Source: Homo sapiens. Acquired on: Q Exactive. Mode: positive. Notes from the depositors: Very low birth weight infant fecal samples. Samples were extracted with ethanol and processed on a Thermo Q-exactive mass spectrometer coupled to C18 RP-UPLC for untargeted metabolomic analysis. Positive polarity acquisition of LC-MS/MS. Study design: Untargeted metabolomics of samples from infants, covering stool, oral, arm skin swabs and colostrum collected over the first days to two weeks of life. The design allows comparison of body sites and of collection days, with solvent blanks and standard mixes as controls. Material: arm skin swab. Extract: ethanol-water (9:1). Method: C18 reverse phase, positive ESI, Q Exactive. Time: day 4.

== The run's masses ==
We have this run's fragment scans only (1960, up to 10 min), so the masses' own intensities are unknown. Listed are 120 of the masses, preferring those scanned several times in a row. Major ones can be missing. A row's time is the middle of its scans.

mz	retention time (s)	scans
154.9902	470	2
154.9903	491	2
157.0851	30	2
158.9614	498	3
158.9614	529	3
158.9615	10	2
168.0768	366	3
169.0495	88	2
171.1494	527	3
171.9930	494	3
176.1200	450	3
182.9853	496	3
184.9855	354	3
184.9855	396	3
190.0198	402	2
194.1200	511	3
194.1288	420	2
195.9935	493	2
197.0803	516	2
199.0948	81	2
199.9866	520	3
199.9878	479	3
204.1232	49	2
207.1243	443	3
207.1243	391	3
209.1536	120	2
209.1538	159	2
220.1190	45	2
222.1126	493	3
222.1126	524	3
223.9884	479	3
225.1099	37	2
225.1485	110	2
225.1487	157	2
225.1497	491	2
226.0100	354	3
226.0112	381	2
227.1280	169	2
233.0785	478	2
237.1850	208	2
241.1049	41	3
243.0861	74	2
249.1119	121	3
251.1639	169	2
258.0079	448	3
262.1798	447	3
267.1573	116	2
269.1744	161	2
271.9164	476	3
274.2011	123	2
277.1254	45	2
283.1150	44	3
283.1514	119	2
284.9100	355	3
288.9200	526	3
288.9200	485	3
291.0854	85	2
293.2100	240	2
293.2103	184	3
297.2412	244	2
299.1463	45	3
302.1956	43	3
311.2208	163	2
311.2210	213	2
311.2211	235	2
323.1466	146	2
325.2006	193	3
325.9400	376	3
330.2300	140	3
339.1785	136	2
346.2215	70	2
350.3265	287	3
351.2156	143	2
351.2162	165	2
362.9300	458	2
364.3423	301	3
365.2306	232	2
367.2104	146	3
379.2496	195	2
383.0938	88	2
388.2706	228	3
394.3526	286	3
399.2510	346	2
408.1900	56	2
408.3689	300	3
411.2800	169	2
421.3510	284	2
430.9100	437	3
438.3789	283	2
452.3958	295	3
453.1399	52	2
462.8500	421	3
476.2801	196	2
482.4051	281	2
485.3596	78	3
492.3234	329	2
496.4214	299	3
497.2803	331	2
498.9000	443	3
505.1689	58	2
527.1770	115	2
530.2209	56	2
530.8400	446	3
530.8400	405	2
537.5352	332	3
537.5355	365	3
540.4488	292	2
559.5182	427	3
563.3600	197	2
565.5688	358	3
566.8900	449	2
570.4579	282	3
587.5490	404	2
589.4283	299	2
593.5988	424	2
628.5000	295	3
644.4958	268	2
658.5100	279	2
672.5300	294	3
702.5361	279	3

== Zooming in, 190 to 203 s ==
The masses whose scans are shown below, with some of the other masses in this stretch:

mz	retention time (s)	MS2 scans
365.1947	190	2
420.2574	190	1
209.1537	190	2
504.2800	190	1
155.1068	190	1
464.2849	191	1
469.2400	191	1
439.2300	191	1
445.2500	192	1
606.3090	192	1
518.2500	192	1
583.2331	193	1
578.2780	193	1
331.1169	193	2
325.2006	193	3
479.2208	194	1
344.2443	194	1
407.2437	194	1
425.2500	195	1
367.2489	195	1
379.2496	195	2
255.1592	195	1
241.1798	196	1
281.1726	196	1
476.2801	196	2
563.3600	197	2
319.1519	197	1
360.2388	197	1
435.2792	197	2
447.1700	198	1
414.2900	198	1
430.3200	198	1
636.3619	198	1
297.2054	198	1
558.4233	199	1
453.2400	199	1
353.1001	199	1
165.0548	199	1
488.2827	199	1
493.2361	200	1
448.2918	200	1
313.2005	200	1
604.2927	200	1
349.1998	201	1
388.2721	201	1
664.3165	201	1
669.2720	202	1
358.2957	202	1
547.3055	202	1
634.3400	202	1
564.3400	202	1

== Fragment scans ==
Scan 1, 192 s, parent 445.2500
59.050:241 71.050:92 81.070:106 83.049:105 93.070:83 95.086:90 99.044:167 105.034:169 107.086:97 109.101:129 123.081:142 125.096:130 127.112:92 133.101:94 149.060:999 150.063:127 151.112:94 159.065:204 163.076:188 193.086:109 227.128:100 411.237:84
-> By mass alone: 133.101 C10H13+, 109.101 C8H13+, 107.086 C8H11+, 95.086 C7H11+, 93.070 C7H9+, 83.049 C5H7O+, 81.070 C6H9+, 71.050 C4H7O+, 59.050 C3H7O+. Formula candidates: C26H38O4P+ 0.19.

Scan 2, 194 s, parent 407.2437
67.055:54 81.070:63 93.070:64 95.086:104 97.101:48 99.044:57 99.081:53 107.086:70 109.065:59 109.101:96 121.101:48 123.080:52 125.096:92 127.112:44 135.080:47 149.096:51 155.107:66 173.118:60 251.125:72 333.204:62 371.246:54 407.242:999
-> Tentative composition C23H35O6+. Another ion of the same compound would help confirm this. Confidence 0.54.
Peak formulas, by exact mass:
407.242: C23H35O6+ (precursor)
173.118: C9H17O3+
155.107: C9H15O2+
149.096: C10H13O+
135.080: C9H11O+
127.112: C8H15O+
125.096: C8H13O+
123.080: C8H11O+
121.101: C9H13+
109.101: C8H13+
109.065: C7H9O+
107.086: C8H11+
99.081: C6H11O+
99.044: C5H7O2+
97.101: C7H13+
95.086: C7H11+
93.070: C7H9+
81.070: C6H9+
67.055: C5H7+

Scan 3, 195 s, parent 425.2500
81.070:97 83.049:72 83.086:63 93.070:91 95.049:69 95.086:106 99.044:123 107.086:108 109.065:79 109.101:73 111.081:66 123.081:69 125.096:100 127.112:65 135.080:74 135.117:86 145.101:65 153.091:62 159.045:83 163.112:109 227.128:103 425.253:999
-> Tentative composition C21H38NaO7+. A better scan would help confirm this. Confidence 0.74.
Peak formulas, by exact mass:
425.253: C21H38NaO7+ (precursor)
227.128: C12H19O4+ (loss of C9H19NaO3)
163.112: C11H15O+
159.045: C10H7O2+
153.091: C9H13O2+
145.101: C11H13+
135.117: C10H15+
135.080: C9H11O+
127.112: C8H15O+
125.096: C8H13O+
123.081: C8H11O+
111.081: C7H11O+
109.101: C8H13+
109.065: C7H9O+
107.086: C8H11+
99.044: C5H7O2+
95.086: C7H11+
95.049: C6H7O+
93.070: C7H9+
83.086: C6H11+
83.049: C5H7O+
81.070: C6H9+

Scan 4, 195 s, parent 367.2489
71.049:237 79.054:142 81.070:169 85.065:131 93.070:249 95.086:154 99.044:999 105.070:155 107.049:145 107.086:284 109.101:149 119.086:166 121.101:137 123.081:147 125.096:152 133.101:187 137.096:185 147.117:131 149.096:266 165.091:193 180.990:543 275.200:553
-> Tentatively the lipid MG 18:4;O (C21H34O5, [M+H]+). A better scan would help confirm this. Confidence 0.60.
Peak formulas, by exact mass:
275.200: C18H27O2+ (loss of C3H8O3)
165.091: C10H13O2+
149.096: C10H13O+
147.117: C11H15+
137.096: C9H13O+
133.101: C10H13+
125.096: C8H13O+
123.081: C8H11O+
121.101: C9H13+
119.086: C9H11+
109.101: C8H13+
107.086: C8H11+
107.049: C7H7O+
105.070: C8H9+
99.044: C5H7O2+
95.086: C7H11+
93.070: C7H9+
85.065: C5H9O+
81.070: C6H9+
79.054: C6H7+
71.049: C4H7O+

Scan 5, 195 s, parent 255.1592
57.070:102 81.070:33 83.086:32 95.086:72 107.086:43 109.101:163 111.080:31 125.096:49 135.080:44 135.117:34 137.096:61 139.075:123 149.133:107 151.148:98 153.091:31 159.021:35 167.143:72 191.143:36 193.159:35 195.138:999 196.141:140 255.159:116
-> Likely formula C14H22O4 ([M+H]+, ion C14H23O4+). Confidence 0.89.
Peak formulas, by exact mass:
255.159: C14H23O4+ (precursor)
195.138: C12H19O2+ (loss of C2H4O2)
167.143: C11H19O+ (loss of C3H4O3)
151.148: C11H19+ (loss of C3H4O4)
149.133: C11H17+ (loss of C3H6O4)
139.075: C8H11O2+ (loss of C6H12O2)
137.096: C9H13O+ (loss of C5H10O3)
135.080: C9H11O+ (loss of C5H12O3)
125.096: C8H13O+ (loss of C6H10O3)
109.101: C8H13+ (loss of C6H10O4)
107.086: C8H11+ (loss of C6H12O4)
95.086: C7H11+ (loss of C7H12O4)
57.070: C4H9+ (loss of C10H14O4)

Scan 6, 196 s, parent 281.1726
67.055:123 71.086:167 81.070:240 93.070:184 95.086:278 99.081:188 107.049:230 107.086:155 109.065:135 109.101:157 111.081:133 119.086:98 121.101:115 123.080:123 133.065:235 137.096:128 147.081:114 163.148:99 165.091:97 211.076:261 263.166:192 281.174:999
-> Tentative composition C16H25O4+. Confidence 0.73.
Peak formulas, by exact mass:
281.174: C16H25O4+ (precursor)
263.166: C16H23O3+ (loss of H2O)
165.091: C10H13O2+ (loss of C6H12O2)
163.148: C12H19+ (loss of C4H6O4)
147.081: C10H11O+ (loss of C6H14O3)
137.096: C9H13O+ (loss of C7H12O3)
133.065: C9H9O+ (loss of C7H16O3)
123.080: C8H11O+ (loss of C8H14O3)
121.101: C9H13+ (loss of C7H12O4)
119.086: C9H11+ (loss of C7H14O4)
111.081: C7H11O+ (loss of C9H14O3)
109.101: C8H13+ (loss of C8H12O4)
109.065: C7H9O+ (loss of C9H16O3)
107.086: C8H11+ (loss of C8H14O4)
107.049: C7H7O+ (loss of C9H18O3)
99.081: C6H11O+ (loss of C10H14O3)
95.086: C7H11+ (loss of C9H14O4)
93.070: C7H9+ (loss of C9H16O4)
81.070: C6H9+
71.086: C5H11+
67.055: C5H7+

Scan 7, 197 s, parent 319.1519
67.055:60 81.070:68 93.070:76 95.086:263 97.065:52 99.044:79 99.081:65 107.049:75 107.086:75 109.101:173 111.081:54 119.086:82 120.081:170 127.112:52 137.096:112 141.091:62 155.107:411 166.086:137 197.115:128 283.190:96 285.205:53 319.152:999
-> By mass alone: 127.112 C8H15O+, 120.081 C8H10N+, 119.086 C9H11+, 109.101 C8H13+, 107.086 C8H11+, 99.081 C6H11O+, 97.065 C6H9O+, 95.086 C7H11+, 93.070 C7H9+, 81.070 C6H9+, 67.055 C5H7+.

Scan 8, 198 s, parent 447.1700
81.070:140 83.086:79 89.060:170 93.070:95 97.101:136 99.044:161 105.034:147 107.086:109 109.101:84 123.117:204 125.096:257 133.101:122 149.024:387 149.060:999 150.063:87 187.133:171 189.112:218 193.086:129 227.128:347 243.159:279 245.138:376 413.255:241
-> By mass alone: 133.101 C10H13+, 123.117 C9H15+, 109.101 C8H13+, 107.086 C8H11+, 97.101 C7H13+, 93.070 C7H9+, 89.060 C4H9O2+, 83.086 C6H11+, 81.070 C6H9+.

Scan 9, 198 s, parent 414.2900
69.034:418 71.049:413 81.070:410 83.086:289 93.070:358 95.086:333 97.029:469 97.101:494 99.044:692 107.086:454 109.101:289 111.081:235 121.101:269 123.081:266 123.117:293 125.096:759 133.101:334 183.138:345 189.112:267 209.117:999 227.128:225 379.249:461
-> By mass alone: 133.101 C10H13+, 123.117 C9H15+, 121.101 C9H13+, 109.101 C8H13+, 107.086 C8H11+, 97.101 C7H13+, 95.086 C7H11+, 93.070 C7H9+, 83.086 C6H11+, 81.070 C6H9+, 71.049 C4H7O+, 69.034 C4H5O+.

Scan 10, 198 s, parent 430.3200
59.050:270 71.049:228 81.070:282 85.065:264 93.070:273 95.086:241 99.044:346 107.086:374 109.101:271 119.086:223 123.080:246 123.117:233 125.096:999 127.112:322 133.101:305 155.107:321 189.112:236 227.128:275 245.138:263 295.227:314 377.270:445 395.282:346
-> Mass differences fit H2O + NH3 to 395.282. By mass alone: 133.101 C10H13+, 127.112 C8H15O+, 123.117 C9H15+, 119.086 C9H11+, 109.101 C8H13+, 107.086 C8H11+, 95.086 C7H11+, 93.070 C7H9+, 85.065 C5H9O+, 81.070 C6H9+, 71.049 C4H7O+, 59.050 C3H7O+.

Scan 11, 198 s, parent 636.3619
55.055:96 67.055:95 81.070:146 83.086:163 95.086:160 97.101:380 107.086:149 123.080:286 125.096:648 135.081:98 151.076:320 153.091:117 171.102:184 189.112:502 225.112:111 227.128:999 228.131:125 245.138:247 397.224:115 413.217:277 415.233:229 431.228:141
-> Tentative composition C30H54NO13+.
Peak formulas, by exact mass:
431.228: C21H35O9+
415.233: C21H35O8+
413.217: C21H33O8+
397.224: C21H33O7+
245.138: C12H21O5+
227.128: C12H19O4+
225.112: C12H17O4+
189.112: C9H17O4+
171.102: C9H15O3+
153.091: C9H13O2+
151.076: C9H11O2+
135.081: C9H11O+
125.096: C8H13O+
123.080: C8H11O+
107.086: C8H11+
97.101: C7H13+
95.086: C7H11+
83.086: C6H11+
81.070: C6H9+
67.055: C5H7+
55.055: C4H7+

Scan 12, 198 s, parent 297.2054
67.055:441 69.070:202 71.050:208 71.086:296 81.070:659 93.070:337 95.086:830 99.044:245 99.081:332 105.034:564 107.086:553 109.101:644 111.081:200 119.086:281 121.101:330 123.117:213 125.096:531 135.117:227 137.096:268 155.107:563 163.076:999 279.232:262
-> Ion formula C17H29O4+; adduct and structure open. A better scan would help confirm this. Confidence 0.94.
Peak formulas, by exact mass:
163.076: C10H11O2+
155.107: C9H15O2+ (loss of C8H14O2)
137.096: C9H13O+ (loss of C8H16O3)
135.117: C10H15+ (loss of C7H14O4)
125.096: C8H13O+ (loss of C9H16O3)
123.117: C9H15+ (loss of C8H14O4)
121.101: C9H13+ (loss of C8H16O4)
119.086: C9H11+ (loss of C8H18O4)
111.081: C7H11O+ (loss of C10H18O3)
109.101: C8H13+ (loss of C9H16O4)
107.086: C8H11+ (loss of C9H18O4)
105.034: C7H5O+
99.081: C6H11O+ (loss of C11H18O3)
99.044: C5H7O2+ (loss of C12H22O2)
95.086: C7H11+
93.070: C7H9+
81.070: C6H9+
71.086: C5H11+
71.050: C4H7O+
69.070: C5H9+
67.055: C5H7+

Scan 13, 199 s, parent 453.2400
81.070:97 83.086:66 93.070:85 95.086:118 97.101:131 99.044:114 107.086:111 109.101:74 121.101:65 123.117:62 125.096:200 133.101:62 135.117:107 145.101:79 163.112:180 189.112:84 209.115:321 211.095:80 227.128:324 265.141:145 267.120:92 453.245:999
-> By mass alone: 163.112 C11H15O+, 145.101 C11H13+, 135.117 C10H15+, 133.101 C10H13+, 125.096 C8H13O+, 123.117 C9H15+, 121.101 C9H13+, 109.101 C8H13+, 107.086 C8H11+, 97.101 C7H13+, 95.086 C7H11+, 93.070 C7H9+, 83.086 C6H11+, 81.070 C6H9+.

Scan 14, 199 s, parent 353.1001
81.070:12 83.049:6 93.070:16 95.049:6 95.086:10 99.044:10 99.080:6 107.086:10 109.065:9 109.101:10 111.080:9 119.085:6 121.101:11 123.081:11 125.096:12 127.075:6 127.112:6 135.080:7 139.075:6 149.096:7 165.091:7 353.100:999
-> Tentative composition C18H18NaO6+. Confidence 0.56.
Peak formulas, by exact mass:
353.100: C18H18NaO6+ (precursor)
165.091: C10H13O2+ (loss of C8H5NaO4)
149.096: C10H13O+
139.075: C8H11O2+
135.080: C9H11O+
127.075: C7H11O2+
125.096: C8H13O+
123.081: C8H11O+
121.101: C9H13+
119.085: C9H11+
111.080: C7H11O+
109.101: C8H13+
109.065: C7H9O+
107.086: C8H11+
99.080: C6H11O+
99.044: C5H7O2+
95.086: C7H11+
95.049: C6H7O+
93.070: C7H9+
83.049: C5H7O+
81.070: C6H9+

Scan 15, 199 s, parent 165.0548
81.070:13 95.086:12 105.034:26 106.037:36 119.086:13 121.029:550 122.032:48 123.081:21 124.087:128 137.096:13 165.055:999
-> Tentative composition C9H9O3+. Confidence 0.67.
Peak formulas, by exact mass:
165.055: C9H9O3+ (precursor)
121.029: C7H5O2+ (loss of C2H4O)
105.034: C7H5O+ (loss of C2H4O2)

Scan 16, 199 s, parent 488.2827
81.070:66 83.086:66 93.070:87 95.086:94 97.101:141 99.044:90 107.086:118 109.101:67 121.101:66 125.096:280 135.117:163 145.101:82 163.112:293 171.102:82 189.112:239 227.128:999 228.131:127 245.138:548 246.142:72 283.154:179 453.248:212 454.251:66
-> By mass alone: 171.102 C9H15O3+, 145.101 C11H13+, 135.117 C10H15+, 121.101 C9H13+, 109.101 C8H13+, 107.086 C8H11+, 97.101 C7H13+, 95.086 C7H11+, 93.070 C7H9+, 83.086 C6H11+, 81.070 C6H9+. Formula candidates: C24H42NO9+ 0.10.

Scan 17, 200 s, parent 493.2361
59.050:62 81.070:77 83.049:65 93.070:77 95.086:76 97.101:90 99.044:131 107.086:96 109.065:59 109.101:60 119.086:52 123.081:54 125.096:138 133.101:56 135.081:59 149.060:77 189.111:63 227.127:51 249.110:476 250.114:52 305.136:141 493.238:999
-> By mass alone: 135.081 C9H11O+, 133.101 C10H13+, 125.096 C8H13O+, 119.086 C9H11+, 109.101 C8H13+, 109.065 C7H9O+, 107.086 C8H11+, 97.101 C7H13+, 95.086 C7H11+, 93.070 C7H9+, 83.049 C5H7O+, 81.070 C6H9+, 59.050 C3H7O+.

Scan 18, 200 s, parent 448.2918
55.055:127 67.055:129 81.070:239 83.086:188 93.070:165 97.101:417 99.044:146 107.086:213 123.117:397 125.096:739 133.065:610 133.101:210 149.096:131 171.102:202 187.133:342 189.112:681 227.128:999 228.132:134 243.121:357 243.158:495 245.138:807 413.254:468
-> Tentative composition C22H42NO8+.
Peak formulas, by exact mass:
413.254: C22H37O7+ (loss of H2O + NH3)
245.138: C12H21O5+
243.158: C13H23O4+
243.121: C12H19O5+
227.128: C12H19O4+
189.112: C9H17O4+
187.133: C10H19O3+
171.102: C9H15O3+
149.096: C10H13O+
133.101: C10H13+
133.065: C9H9O+
125.096: C8H13O+
123.117: C9H15+
107.086: C8H11+
99.044: C5H7O2+
97.101: C7H13+
93.070: C7H9+
83.086: C6H11+
81.070: C6H9+
67.055: C5H7+
55.055: C4H7+

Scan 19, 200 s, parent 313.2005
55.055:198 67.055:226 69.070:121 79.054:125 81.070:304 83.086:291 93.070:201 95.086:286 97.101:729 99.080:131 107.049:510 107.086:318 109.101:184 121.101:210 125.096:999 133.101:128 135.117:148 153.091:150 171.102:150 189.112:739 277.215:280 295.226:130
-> Tentative composition C17H29O5+. Confidence 0.88.
Peak formulas, by exact mass:
189.112: C9H17O4+ (loss of C8H12O)
171.102: C9H15O3+ (loss of C8H14O2)
153.091: C9H13O2+ (loss of C8H16O3)
135.117: C10H15+ (loss of C7H14O5)
133.101: C10H13+ (loss of C7H16O5)
125.096: C8H13O+ (loss of C9H16O4)
121.101: C9H13+ (loss of C8H16O5)
109.101: C8H13+
107.086: C8H11+
107.049: C7H7O+
99.080: C6H11O+
97.101: C7H13+
95.086: C7H11+
93.070: C7H9+
83.086: C6H11+
81.070: C6H9+
79.054: C6H7+
69.070: C5H9+
67.055: C5H7+
55.055: C4H7+

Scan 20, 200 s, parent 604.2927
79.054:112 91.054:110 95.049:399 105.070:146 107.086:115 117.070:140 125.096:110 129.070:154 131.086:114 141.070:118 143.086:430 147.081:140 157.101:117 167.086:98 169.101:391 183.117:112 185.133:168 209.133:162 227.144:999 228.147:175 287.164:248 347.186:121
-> Tentative composition C28H46NO13+. A better scan would help confirm this. Confidence 0.60.
Peak formulas, by exact mass:
347.186: C20H27O5+
287.164: C18H23O3+
227.144: C16H19O+
209.133: C16H17+
185.133: C14H17+
183.117: C14H15+
169.101: C13H13+
167.086: C13H11+
157.101: C12H13+
147.081: C10H11O+
143.086: C11H11+
141.070: C11H9+
131.086: C10H11+
129.070: C10H9+
125.096: C8H13O+
117.070: C9H9+
107.086: C8H11+
105.070: C8H9+
95.049: C6H7O+
91.054: C7H7+
79.054: C6H7+

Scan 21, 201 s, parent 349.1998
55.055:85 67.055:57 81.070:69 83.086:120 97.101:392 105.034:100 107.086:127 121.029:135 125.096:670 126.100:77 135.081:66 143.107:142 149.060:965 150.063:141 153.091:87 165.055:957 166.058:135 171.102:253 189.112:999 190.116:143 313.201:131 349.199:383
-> Tentative composition C20H29O5+. A better scan would help confirm this. Confidence 0.80.
Peak formulas, by exact mass:
349.199: C20H29O5+ (precursor)
189.112: C9H17O4+ (loss of C11H12O)
171.102: C9H15O3+ (loss of C11H14O2)
165.055: C9H9O3+ (loss of C11H20O2)
153.091: C9H13O2+ (loss of C11H16O3)
149.060: C9H9O2+
143.107: C8H15O2+
135.081: C9H11O+
125.096: C8H13O+
121.029: C7H5O2+
107.086: C8H11+
105.034: C7H5O+
97.101: C7H13+
83.086: C6H11+
81.070: C6H9+
67.055: C5H7+
55.055: C4H7+

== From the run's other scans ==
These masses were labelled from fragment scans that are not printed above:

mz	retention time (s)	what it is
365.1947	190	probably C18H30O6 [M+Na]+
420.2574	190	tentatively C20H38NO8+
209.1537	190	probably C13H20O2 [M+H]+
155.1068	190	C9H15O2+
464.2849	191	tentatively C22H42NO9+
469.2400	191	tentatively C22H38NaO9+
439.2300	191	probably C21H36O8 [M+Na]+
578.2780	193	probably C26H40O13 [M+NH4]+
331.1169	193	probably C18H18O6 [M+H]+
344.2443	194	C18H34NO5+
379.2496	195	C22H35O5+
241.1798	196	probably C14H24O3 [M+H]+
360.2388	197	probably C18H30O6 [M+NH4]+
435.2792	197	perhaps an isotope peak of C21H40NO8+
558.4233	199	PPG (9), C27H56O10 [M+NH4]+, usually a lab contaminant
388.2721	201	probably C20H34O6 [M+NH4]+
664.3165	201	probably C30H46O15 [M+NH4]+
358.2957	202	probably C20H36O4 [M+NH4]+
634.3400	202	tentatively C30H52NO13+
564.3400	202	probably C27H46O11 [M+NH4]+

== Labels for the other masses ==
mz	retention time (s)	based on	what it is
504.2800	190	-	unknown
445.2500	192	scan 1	unknown
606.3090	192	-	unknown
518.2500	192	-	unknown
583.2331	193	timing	probably [M+Na]+ of the molecule that gives 578.2780 (C26H40O13)
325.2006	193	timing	probably [M+H-H2O]+ of the molecule that gives 360.2388 (C18H30O6)
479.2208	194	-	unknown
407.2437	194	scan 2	tentatively C23H35O6+
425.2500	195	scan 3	tentatively C21H38NaO7+
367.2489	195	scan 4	tentatively MG 18:4;O, C21H34O5 [M+H]+
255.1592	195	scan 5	probably C14H22O4 [M+H]+
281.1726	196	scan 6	tentatively C16H25O4+
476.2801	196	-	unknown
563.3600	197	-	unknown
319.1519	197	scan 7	unknown
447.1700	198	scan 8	unknown
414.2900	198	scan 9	unknown
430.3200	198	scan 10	unknown
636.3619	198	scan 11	tentatively C30H54NO13+
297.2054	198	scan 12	probably C17H29O4+
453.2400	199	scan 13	unknown
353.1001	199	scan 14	tentatively C18H18NaO6+
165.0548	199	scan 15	tentatively C9H9O3+
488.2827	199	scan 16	unknown
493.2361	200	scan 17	unknown
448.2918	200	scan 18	tentatively C22H42NO8+
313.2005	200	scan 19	tentatively C17H29O5+
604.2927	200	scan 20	tentatively C28H46NO13+
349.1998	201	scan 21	tentatively C20H29O5+
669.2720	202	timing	probably [M+Na]+ of the molecule that gives 664.3165 (C30H46O15)
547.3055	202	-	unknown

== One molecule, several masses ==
- At 193 s, 2 masses probably come from one molecule, C26H40O13: 578.2780 [M+NH4]+ and 583.2331 [M+Na]+.
- At 197 s, 2 masses probably come from one molecule, C18H30O6: 360.2388 [M+NH4]+ and 325.2006 [M+H-H2O]+.
- At 201 s, 2 masses probably come from one molecule, C30H46O15: 664.3165 [M+NH4]+ and 669.2720 [M+Na]+.